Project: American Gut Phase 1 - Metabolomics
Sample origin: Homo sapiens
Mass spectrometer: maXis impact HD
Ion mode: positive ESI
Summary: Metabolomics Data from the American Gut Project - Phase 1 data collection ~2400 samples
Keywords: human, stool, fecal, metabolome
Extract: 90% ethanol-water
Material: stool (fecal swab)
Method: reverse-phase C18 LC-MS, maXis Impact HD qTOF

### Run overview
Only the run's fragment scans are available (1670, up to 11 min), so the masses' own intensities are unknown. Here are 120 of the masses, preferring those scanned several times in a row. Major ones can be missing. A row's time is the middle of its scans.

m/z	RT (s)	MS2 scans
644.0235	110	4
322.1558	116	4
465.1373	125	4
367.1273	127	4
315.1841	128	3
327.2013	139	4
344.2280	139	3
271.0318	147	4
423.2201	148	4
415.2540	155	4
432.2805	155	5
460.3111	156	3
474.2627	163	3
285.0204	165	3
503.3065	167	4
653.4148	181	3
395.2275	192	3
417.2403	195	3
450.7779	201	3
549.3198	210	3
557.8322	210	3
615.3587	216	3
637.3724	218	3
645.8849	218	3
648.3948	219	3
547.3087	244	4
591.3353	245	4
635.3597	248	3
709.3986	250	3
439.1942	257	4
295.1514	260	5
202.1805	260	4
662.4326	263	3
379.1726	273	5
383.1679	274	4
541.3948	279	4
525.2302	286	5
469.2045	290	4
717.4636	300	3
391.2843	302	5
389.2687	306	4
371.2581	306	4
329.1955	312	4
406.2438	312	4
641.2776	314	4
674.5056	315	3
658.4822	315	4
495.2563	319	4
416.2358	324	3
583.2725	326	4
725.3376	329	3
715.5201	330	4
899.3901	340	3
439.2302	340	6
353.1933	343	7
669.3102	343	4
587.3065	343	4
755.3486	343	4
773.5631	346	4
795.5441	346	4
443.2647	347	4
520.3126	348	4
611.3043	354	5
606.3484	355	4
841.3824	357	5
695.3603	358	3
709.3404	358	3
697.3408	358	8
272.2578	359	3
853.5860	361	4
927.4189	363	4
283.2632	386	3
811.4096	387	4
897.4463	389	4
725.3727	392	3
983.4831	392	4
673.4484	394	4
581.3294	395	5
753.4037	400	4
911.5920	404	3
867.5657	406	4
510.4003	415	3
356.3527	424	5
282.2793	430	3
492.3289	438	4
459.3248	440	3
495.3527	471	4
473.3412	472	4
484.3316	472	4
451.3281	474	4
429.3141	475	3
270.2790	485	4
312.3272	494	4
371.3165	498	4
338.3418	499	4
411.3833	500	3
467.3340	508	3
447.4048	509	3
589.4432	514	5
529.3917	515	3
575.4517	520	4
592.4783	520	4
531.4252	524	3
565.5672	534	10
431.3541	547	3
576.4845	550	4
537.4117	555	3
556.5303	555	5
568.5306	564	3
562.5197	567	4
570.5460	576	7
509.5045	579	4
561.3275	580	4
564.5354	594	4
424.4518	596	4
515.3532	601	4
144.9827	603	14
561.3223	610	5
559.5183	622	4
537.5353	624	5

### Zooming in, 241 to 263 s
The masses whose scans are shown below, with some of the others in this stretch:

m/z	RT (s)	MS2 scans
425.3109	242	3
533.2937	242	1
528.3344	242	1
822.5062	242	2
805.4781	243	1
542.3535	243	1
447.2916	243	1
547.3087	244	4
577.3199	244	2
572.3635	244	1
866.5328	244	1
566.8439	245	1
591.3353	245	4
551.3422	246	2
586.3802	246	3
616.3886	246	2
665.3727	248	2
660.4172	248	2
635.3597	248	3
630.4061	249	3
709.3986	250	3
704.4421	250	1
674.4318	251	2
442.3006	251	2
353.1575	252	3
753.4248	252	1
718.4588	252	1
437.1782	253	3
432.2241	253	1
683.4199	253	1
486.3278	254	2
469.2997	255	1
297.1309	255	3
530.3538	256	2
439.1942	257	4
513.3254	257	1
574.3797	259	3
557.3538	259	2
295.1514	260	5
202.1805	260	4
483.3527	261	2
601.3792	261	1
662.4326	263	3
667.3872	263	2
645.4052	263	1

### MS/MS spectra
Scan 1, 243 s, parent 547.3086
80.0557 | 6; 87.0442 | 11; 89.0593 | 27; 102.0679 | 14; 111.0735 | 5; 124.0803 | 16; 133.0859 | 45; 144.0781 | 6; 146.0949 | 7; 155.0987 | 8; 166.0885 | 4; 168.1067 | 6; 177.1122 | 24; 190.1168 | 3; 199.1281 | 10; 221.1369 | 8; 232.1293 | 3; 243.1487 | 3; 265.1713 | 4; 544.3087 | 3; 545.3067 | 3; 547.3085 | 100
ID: Ion formula probably C27H47O11+. This scan alone may not settle the call. Confidence 0.78.
Peak formulas, by exact mass: 87.0442: C4H7O2+ | 89.0593: C4H9O2+ | 221.1369: C10H21O5+

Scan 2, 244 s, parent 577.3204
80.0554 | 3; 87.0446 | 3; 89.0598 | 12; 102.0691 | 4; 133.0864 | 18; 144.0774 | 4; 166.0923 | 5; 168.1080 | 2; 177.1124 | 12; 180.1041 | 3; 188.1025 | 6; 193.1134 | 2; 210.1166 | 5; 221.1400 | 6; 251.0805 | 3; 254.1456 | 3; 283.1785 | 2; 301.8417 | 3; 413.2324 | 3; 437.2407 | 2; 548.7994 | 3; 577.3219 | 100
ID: Ion formula probably C28H49O12+. This scan alone may not settle the call.

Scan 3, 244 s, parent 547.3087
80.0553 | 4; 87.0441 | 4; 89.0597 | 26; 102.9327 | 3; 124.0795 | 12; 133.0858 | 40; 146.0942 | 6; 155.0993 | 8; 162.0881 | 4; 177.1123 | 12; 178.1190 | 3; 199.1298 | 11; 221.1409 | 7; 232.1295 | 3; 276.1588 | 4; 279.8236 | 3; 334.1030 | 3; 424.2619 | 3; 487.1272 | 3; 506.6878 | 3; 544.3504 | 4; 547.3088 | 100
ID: Ion formula probably C27H47O11+. This scan alone may not settle the call. Confidence 0.79.
Peak formulas, by exact mass: 87.0441: C4H7O2+ | 89.0597: C4H9O2+ | 547.3088: C27H47O11+ (precursor)

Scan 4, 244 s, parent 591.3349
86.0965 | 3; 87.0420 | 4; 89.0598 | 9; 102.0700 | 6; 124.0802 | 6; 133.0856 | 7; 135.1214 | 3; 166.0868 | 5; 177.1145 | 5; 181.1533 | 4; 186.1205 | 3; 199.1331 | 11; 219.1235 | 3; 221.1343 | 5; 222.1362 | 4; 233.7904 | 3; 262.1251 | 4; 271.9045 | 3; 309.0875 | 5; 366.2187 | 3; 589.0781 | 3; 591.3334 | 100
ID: By mass alone: 166.0868 C9H12NO2+, 89.0598 C4H9O2+, 86.0965 C5H12N+. Commonly read as 89.0598 (polyethylene glycol unit), 86.0965 (leucine or isoleucine immonium), though other structures fit.

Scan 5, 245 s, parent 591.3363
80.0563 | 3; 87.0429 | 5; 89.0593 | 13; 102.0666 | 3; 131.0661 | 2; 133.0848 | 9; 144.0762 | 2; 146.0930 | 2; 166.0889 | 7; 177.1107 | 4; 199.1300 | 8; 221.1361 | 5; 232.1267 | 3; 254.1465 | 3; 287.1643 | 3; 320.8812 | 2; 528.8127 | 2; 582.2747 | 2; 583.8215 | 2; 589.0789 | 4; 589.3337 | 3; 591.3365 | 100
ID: By mass alone: 144.0762 C5H10N3O2+, 89.0593 C4H9O2+, 87.0429 C4H7O2+. Commonly read as 89.0593 (polyethylene glycol unit), though other structures fit.

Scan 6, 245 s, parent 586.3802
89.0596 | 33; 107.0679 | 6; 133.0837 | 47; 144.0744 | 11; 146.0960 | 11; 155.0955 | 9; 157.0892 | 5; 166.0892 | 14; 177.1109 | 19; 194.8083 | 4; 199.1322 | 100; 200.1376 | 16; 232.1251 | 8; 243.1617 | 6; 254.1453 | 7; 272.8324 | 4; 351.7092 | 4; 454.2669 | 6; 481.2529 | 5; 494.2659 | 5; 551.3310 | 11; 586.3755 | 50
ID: C27H56NO12+; most likely C27H52O12 as [M+NH4]+. No structure assigned. This scan alone may not settle the call. Confidence 0.75.
Peak formulas, by exact mass: 89.0596: C4H9O2+ | 199.1322: C11H19O3+ | 586.3755: C27H56NO12+ (precursor)

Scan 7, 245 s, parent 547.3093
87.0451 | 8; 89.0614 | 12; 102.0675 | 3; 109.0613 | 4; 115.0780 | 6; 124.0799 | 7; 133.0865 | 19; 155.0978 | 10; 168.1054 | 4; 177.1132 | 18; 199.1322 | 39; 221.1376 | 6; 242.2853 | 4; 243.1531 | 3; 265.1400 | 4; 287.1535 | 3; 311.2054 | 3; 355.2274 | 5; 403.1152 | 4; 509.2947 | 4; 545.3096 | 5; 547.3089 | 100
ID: Ion formula probably C27H47O11+. This scan alone may not settle the call.

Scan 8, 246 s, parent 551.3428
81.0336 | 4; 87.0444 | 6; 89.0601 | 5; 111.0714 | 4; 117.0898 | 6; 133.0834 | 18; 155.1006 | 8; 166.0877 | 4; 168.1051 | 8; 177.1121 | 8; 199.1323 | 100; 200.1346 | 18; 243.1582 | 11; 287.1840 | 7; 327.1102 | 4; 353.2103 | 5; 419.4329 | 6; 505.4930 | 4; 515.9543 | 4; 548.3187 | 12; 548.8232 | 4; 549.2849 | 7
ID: Elutes with scan 6, and together they fit one molecule, C27H52O12, as [M+NH4]+ there and [M+H-H2O]+ here. That would make the ion C27H51O11+.
Peak formulas, by exact mass: 81.0336: C5H5O+ | 87.0444: C4H7O2+ | 89.0601: C4H9O2+ | 117.0898: C6H13O2+ | 199.1323: C11H19O3+ | 243.1582: C13H23O4+ | 287.1840: C15H27O5+

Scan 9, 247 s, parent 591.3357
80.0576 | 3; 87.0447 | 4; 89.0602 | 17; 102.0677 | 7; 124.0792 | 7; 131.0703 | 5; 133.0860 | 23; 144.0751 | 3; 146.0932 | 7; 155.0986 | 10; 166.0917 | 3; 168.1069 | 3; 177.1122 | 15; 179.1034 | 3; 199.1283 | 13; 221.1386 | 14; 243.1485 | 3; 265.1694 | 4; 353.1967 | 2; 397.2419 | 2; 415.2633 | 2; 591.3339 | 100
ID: Appears at about the same time as scan 6, and the two masses fit one molecule, C27H52O12, as [M+NH4]+ there and [M+Na]+ here. Without that clue: By mass alone: 131.0703 C6H11O3+, 89.0602 C4H9O2+, 87.0447 C4H7O2+. Commonly read as 89.0602 (polyethylene glycol unit), though other structures fit.

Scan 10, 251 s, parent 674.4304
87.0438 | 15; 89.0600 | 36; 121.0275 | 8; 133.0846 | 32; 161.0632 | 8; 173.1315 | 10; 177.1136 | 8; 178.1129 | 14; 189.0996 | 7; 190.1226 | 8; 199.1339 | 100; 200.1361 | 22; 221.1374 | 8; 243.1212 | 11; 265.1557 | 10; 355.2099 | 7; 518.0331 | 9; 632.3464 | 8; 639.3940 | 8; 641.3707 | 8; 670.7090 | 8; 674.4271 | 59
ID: Ion formula probably C31H64NO14+. This scan alone may not settle the call.

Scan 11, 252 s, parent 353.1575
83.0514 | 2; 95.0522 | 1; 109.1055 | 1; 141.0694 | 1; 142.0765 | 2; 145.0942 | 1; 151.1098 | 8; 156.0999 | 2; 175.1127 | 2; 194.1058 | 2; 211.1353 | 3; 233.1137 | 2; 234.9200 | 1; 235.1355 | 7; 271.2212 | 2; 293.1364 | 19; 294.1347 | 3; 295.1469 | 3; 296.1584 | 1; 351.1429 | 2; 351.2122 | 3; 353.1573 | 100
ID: Ion formula probably C16H26NaO7+. Confidence 0.79.
Peak formulas, by exact mass: 141.0694: C11H9+ | 142.0765: C11H10+• | 151.1098: C8H16NaO+ | 233.1137: C12H18NaO3+ | 293.1364: C14H22NaO5+ (C2H4O2 lost) | 353.1573: C16H26NaO7+ (precursor)

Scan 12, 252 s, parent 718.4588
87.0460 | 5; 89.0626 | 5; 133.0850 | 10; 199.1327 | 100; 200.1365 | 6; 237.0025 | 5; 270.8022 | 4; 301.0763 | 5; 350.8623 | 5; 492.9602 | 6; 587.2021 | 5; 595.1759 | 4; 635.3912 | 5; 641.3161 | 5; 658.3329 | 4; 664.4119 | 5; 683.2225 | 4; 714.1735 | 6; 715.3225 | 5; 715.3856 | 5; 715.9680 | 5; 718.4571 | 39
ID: Ion formula probably C33H68NO15+. This scan alone may not settle the call. Confidence 0.81.
Peak formulas, by exact mass: 199.1327: C11H19O3+ | 301.0763: C9H17O11+ | 664.4119: C29H62NO15+ (C4H6 lost) | 718.4571: C33H68NO15+ (precursor)

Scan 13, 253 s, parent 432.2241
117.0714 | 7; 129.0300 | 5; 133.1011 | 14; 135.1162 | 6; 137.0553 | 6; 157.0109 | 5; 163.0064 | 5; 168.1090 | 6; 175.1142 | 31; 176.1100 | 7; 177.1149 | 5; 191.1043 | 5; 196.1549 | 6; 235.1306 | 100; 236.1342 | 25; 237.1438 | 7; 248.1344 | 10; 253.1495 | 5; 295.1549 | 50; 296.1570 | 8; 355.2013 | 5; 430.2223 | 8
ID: Ion formula C20H34NO9+; adduct and structure open. This scan alone may not settle the call.

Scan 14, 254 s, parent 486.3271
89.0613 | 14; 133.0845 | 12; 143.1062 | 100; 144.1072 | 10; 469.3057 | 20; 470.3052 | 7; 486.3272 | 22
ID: Ion formula probably C22H48NO10+. This ion alone may not settle the call. Confidence 0.87.
Peak formulas, by exact mass: 143.1062: C8H15O2+ | 486.3272: C22H48NO10+ (precursor)

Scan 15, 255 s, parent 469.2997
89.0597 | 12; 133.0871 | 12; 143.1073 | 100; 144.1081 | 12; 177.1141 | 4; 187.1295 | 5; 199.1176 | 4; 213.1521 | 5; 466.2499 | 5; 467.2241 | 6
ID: Ion formula C22H45O10+; adduct and structure open. This scan alone may not settle the call. Confidence 0.91.
Peak formulas, by exact mass: 89.0597: C4H9O2+ | 143.1073: C8H15O2+

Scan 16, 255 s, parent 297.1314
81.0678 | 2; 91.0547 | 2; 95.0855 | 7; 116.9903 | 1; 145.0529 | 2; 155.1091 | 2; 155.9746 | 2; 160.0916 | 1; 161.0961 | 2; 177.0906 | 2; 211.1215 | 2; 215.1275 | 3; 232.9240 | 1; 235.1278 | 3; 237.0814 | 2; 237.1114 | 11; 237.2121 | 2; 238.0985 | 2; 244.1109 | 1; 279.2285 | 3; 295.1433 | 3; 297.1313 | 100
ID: Ion formula C13H22NaO6+; adduct and structure open. This scan alone may not settle the call.

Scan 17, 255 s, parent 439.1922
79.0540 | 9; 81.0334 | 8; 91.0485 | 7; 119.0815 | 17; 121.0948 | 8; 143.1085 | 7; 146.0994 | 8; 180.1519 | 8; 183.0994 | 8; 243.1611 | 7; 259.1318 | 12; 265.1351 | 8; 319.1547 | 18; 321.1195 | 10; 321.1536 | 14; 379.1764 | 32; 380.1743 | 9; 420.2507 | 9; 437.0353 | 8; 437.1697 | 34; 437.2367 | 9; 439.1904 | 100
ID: Ion formula probably C20H32NaO9+. This scan alone may not settle the call.

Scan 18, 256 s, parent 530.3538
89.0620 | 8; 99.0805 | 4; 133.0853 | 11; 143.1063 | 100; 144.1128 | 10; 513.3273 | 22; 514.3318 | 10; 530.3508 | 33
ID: [M+NH4]+ of C24H48O11, probably CCCCCC(=O)OCCOCCOCCOCCOCCOCCOCCOCCOCCO. Confidence 0.70. Class: Fatty Acyls.
Peak formulas, by exact mass: 99.0805: C6H11O+ (*C(=O)CCCCC) | 143.1063: C8H15O2+ (*CCOC(=O)CCCCC) | 513.3273: C24H49O11+ (NH3 lost) | 530.3508: C24H52NO11+ (precursor)
Candidates for C24H48O11 [M+NH4]+, with the chance of each: CCCCCC(=O)OCCOCCOCCOCCOCCOCCOCCOCCOCCO (0.70) | none of these (0.30)

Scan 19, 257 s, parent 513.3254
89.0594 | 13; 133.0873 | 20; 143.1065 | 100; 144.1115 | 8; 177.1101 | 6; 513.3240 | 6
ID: Elutes with scan 18, and together they fit one molecule, C24H48O11, as [M+NH4]+ there and [M+H]+ here. That would make the ion C24H49O11+.
Peak formulas, by exact mass: 89.0594: C4H9O2+ | 143.1065: C8H15O2+ | 513.3240: C24H49O11+ (precursor)

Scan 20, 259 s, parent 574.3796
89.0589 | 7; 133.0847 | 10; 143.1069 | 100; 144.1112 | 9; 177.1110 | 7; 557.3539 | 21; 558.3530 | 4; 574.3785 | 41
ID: [M+NH4]+ of C26H52O12; best candidate, uncertain: CCCCCC(=O)OCCOCCOCCOCCOCCOCCOCCOCCOCCOCCO. Confidence 0.68. Class: Fatty Acyls.
Peak formulas, by exact mass: 89.0589: C4H9O2+ | 143.1069: C8H15O2+ | 557.3539: C26H53O12+ (NH3 lost) | 574.3785: C26H56NO12+ (precursor)
Candidates for C26H52O12 [M+NH4]+, with the chance of each: CCCCCC(=O)OCCOCCOCCOCCOCCOCCOCCOCCOCCOCCO (0.68) | CCC(C)(C)C(=O)OCCOCCOCCOCCOCCOCCOCCOCCOCCOCCO (0.04) | none of these (0.28)

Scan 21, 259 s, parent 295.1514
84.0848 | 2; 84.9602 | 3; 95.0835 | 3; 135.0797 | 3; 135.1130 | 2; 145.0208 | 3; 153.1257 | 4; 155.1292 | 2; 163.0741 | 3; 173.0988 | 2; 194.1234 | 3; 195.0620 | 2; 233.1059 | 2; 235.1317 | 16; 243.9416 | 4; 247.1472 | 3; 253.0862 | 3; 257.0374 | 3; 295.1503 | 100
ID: Ion formula probably C14H24NaO5+. This scan alone may not settle the call.

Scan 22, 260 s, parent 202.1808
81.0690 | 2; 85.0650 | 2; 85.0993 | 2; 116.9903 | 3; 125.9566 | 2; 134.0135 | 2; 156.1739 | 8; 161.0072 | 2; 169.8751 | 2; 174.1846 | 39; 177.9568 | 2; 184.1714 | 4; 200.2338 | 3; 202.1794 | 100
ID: C11H24NO2+; most likely C11H23NO2 as [M+H]+. No structure assigned. This scan alone may not settle the call. Confidence 0.90.
Peak formulas, by exact mass: 81.0690: C6H9+ | 85.0650: C5H9O+ | 156.1739: C10H22N+ (CH2O2 lost) | 174.1846: C10H24NO+ (CO lost) | 202.1794: C11H24NO2+ (precursor)

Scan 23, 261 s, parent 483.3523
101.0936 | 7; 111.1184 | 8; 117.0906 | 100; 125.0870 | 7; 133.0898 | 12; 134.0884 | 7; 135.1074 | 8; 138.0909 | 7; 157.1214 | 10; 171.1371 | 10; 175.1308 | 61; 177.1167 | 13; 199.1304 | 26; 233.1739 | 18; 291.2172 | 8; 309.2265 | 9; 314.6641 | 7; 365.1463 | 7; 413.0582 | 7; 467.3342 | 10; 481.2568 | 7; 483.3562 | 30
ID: [M+H]+ of C24H50O9, probably PPG (8), CC(O)COC(C)COC(C)COC(C)COC(C)COC(C)COC(C)COC(C)CO. Confidence 0.83. Class: Organooxygen compounds.
Peak formulas, by exact mass: 117.0906: C6H13O2+ | 157.1214: C9H17O2+ | 171.1371: C10H19O2+ | 233.1739: C12H25O4+ | 291.2172: C15H31O5+ | 309.2265: C15H33O6+ | 483.3562: C24H51O9+ (precursor)
Candidates for C24H50O9 [M+H]+, with the chance of each: PPG (8), CC(O)COC(C)COC(C)COC(C)COC(C)COC(C)COC(C)COC(C)CO (0.83) | CC(O)COC(C)COC(C)COC(C)COCC(C)OCC(C)OCC(C)OCC(C)O (0.04) | none of these (0.13)

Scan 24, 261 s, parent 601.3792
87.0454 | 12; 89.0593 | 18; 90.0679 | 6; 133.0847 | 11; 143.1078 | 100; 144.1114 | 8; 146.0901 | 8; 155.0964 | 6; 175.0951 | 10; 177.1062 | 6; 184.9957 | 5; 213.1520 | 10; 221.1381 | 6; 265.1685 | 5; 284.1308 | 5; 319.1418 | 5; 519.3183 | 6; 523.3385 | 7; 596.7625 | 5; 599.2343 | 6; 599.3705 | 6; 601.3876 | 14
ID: Ion formula probably C28H57O13+. This scan alone may not settle the call.

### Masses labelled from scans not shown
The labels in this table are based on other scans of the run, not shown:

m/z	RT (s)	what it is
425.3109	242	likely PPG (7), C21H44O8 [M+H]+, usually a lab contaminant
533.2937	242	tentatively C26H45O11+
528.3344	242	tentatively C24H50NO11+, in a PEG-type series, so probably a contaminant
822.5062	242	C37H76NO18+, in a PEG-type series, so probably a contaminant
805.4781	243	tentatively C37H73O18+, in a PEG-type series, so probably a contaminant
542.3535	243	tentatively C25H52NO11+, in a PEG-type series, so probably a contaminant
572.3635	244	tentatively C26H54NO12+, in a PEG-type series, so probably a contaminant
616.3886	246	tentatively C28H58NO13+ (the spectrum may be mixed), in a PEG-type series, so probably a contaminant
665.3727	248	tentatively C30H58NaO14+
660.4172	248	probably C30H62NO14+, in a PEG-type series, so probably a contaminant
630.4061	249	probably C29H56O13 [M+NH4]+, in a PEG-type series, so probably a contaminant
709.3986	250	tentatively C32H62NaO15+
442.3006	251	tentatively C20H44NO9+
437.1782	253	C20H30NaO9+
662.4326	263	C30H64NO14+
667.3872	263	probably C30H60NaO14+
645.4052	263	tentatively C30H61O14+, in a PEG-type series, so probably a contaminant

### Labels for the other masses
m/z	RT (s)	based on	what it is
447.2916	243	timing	probably [M+Na]+ of the molecule that gives 425.3109 (likely PPG (7)), usually a lab contaminant
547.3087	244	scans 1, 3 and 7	tentatively C27H47O11+
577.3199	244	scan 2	tentatively C28H49O12+
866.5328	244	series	likely an ethoxylated polymer, in a series 44.026 Da apart in neutral mass
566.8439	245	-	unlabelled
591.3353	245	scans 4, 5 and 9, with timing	probably [M+Na]+ of the molecule that gives 586.3802 (C27H52O12), in a PEG-type series, so probably a contaminant
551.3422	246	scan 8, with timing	probably [M+H-H2O]+ of the molecule that gives 586.3802 (C27H52O12), in a PEG-type series, so probably a contaminant
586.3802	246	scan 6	probably C27H52O12 [M+NH4]+, in a PEG-type series, so probably a contaminant
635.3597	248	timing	probably [M+Na]+ of the molecule that gives 630.4061 (C29H56O13), in a PEG-type series, so probably a contaminant
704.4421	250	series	likely an ethoxylated polymer, in a series 44.026 Da apart in neutral mass
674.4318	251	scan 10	tentatively C31H64NO14+, in a PEG-type series, so probably a contaminant
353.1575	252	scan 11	tentatively C16H26NaO7+
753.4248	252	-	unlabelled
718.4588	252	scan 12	tentatively C33H68NO15+, in a PEG-type series, so probably a contaminant
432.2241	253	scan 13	probably C20H34NO9+
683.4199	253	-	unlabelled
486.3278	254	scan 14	tentatively C22H48NO10+
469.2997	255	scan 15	probably C22H45O10+, in a PEG-type series, so probably a contaminant
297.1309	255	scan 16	probably C13H22NaO6+
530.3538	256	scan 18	likely CCCCCC(=O)OCCOCCOCCOCCOCCOCCOCCOCCOCCO, C24H48O11 [M+NH4]+, usually a lab contaminant
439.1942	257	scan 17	tentatively C20H32NaO9+
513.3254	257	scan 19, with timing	probably [M+H]+ of the molecule that gives 530.3538 (likely CCCCCC(=O)OCCOCCOCCOCCOCCOCCOCCOCCOCCO), usually a lab contaminant
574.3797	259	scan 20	tentatively CCCCCC(=O)OCCOCCOCCOCCOCCOCCOCCOCCOCCOCCO, C26H52O12 [M+NH4]+, usually a lab contaminant
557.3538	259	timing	probably [M+H]+ of the molecule that gives 574.3797 (tentatively CCCCCC(=O)OCCOCCOCCOCCOCCOCCOCCOCCOCCOCCO), usually a lab contaminant
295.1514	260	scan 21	tentatively C14H24NaO5+
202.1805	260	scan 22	probably C11H23NO2 [M+H]+
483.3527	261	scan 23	likely PPG (8), C24H50O9 [M+H]+, usually a lab contaminant
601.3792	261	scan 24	tentatively C28H57O13+, in a PEG-type series, so probably a contaminant

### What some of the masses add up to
- At 242 s, 2 masses probably come from one molecule, likely PPG (7) (C21H44O8), usually a lab contaminant: 425.3109 [M+H]+ and 447.2916 [M+Na]+.
- At 246 s, 3 masses probably come from one molecule, C27H52O12, in a PEG-type series, so probably a contaminant: 586.3802 [M+NH4]+, 591.3353 [M+Na]+ and 551.3422 [M+H-H2O]+.
- At 249 s, 2 masses probably come from one molecule, C29H56O13, in a PEG-type series, so probably a contaminant: 630.4061 [M+NH4]+ and 635.3597 [M+Na]+.
- At 256 s, 2 masses probably come from one molecule, likely CCCCCC(=O)OCCOCCOCCOCCOCCOCCOCCOCCOCCO (C24H48O11), usually a lab contaminant: 530.3538 [M+NH4]+ and 513.3254 [M+H]+.
- At 259 s, 2 masses probably come from one molecule, tentatively CCCCCC(=O)OCCOCCOCCOCCOCCOCCOCCOCCOCCOCCO (C26H52O12), usually a lab contaminant: 574.3797 [M+NH4]+ and 557.3538 [M+H]+.